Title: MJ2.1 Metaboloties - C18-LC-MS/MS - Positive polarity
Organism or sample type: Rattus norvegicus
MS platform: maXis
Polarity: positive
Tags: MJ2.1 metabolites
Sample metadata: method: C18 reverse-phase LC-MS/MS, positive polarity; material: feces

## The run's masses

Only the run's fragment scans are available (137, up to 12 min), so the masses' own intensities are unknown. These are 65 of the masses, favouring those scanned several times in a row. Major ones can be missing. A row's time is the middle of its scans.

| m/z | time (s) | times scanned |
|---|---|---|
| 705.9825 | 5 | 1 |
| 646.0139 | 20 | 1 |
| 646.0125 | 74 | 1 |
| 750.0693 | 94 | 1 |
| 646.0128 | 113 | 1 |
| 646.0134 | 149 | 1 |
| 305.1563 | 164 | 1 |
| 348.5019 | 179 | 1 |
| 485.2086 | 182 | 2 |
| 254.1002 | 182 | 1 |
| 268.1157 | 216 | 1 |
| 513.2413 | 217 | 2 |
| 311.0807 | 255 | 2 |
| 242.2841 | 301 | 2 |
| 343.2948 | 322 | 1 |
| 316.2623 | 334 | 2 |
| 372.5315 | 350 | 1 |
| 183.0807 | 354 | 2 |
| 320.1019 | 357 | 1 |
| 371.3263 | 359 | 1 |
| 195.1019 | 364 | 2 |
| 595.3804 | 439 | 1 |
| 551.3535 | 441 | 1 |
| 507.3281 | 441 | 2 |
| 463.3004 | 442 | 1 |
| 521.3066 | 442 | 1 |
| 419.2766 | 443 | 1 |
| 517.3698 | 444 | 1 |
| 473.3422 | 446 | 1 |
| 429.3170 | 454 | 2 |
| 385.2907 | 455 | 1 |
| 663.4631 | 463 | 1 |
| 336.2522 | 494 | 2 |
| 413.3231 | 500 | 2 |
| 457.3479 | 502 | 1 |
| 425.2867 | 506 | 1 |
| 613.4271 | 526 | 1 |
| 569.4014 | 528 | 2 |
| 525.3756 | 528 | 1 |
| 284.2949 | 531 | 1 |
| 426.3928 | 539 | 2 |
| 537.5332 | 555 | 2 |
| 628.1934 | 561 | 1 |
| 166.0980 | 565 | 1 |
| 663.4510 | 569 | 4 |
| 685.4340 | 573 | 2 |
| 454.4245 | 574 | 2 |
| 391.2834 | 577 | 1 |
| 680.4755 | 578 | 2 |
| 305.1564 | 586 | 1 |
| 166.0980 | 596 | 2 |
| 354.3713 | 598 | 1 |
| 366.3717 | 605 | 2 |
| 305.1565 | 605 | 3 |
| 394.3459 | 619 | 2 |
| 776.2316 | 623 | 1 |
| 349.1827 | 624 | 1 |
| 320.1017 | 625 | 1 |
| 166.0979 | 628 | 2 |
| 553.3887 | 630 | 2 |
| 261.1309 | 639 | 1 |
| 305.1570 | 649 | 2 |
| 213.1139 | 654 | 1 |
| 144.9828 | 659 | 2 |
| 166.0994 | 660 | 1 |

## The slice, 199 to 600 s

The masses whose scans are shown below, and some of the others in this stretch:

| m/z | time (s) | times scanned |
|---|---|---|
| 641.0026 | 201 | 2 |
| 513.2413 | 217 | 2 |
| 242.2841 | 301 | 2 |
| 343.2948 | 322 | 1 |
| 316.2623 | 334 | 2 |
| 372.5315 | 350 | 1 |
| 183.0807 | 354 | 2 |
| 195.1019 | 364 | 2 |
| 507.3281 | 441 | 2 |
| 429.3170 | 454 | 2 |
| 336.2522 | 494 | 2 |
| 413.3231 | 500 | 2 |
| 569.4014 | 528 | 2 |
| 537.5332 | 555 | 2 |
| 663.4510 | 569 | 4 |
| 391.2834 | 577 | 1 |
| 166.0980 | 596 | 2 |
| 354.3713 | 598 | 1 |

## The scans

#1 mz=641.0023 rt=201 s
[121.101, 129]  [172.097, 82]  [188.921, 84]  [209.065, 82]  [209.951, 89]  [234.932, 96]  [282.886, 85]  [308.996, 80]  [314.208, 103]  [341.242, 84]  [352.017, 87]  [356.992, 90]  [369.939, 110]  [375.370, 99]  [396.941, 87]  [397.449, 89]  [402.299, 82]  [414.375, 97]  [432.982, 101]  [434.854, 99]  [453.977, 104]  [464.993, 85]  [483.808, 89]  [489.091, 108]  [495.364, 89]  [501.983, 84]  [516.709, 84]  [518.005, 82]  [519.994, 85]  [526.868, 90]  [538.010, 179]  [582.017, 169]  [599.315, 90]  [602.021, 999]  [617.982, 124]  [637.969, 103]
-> By mass alone: 172.097 C8H14NO3+, 121.101 C9H13+. Formula: undetermined. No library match.

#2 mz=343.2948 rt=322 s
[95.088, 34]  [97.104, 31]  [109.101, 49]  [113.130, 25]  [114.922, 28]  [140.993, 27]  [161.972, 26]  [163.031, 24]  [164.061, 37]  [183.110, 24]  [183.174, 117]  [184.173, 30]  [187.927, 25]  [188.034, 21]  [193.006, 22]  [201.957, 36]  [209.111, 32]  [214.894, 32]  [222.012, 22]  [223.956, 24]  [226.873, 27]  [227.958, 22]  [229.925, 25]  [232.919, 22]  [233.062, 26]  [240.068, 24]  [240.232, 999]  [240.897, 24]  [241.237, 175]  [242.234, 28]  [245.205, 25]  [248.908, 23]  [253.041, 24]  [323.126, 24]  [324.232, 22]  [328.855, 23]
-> Composition C19H39N2O3+; not identified further. Confidence 0.97. Likely class: Carboxylic acids and derivatives. This scan alone may not settle the call.
Peak formulas, by exact mass:
109.101 = C8H13+
183.174 = C12H23O+ (loss of C7H16N2O2)
240.232 = C15H30NO+ (loss of C4H9NO2)

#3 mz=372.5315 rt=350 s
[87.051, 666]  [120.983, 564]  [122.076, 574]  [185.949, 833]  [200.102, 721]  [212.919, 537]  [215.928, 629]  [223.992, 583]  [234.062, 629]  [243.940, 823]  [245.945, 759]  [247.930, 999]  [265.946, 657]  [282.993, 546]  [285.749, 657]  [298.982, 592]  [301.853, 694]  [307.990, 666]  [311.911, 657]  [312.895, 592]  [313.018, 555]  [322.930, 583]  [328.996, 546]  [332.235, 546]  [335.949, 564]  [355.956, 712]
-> Likely inorganic or metal-containing ion. Confidence 0.65.

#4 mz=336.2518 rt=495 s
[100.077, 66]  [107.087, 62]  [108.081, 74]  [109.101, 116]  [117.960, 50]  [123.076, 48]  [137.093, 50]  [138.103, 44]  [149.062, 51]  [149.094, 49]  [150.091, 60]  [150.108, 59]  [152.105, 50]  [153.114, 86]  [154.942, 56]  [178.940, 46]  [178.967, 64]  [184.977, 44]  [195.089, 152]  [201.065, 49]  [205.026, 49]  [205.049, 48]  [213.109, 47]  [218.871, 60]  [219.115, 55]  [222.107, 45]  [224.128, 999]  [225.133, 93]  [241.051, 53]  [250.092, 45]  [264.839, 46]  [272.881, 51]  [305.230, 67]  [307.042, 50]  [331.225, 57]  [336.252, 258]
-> Best ion formula, uncertain: C20H34NO3+. Confidence 0.84.
Peak formulas, by exact mass:
100.077 = C5H10NO+
108.081 = C7H10N+
109.101 = C8H13+
150.091 = C9H12NO+ (loss of C11H22O2)
195.089 = C10H13NO3+•
224.128 = C12H18NO3+ (loss of C8H16)
336.252 = precursor

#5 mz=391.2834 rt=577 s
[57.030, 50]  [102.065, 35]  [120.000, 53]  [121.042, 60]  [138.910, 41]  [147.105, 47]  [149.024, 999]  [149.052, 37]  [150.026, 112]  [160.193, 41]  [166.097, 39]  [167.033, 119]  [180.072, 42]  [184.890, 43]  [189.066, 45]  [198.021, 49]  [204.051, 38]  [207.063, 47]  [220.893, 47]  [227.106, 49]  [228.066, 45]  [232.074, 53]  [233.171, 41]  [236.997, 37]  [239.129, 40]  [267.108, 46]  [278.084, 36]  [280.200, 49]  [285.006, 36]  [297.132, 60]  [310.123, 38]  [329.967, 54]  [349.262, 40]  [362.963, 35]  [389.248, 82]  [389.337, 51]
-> Likely formula C24H38O4 ([M+H]+, ion C24H39O4+). Confidence 0.90. Likely class: Benzene and substituted derivatives.
Peak formulas, by exact mass:
149.024 = C8H5O3+
239.129 = C13H19O4+ (loss of C11H20)

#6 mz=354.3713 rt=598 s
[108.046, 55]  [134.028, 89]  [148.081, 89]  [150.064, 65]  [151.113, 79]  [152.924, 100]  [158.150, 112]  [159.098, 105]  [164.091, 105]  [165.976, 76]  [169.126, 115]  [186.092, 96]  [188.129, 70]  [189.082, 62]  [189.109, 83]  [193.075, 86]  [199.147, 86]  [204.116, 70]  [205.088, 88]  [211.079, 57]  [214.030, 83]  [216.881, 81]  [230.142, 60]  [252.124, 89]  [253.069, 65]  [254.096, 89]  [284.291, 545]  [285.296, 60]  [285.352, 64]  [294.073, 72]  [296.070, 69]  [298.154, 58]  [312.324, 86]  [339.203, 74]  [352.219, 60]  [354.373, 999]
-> Composition C23H48NO+; not identified further. This scan alone may not settle the call.

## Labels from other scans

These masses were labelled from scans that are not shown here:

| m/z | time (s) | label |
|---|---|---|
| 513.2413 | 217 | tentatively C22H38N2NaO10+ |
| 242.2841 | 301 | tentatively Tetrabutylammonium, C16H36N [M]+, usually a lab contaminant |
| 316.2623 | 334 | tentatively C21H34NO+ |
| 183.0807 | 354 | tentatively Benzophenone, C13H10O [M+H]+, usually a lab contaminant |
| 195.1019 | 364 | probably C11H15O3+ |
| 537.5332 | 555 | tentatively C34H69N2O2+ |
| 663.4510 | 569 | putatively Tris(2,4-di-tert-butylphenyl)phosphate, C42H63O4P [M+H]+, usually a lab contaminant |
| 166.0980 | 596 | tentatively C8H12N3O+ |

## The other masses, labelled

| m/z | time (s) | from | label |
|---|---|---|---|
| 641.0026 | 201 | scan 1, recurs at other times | not assigned (perhaps background, or a peak's tail) |
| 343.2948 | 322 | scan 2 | probably C19H39N2O3+ |
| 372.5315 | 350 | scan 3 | probably an inorganic or metal-containing ion |
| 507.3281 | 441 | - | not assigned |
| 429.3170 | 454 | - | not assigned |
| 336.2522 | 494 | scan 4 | tentatively C20H34NO3+ |
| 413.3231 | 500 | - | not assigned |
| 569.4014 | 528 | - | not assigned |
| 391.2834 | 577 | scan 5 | probably C24H38O4 [M+H]+ |
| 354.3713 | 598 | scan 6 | probably C23H48NO+ |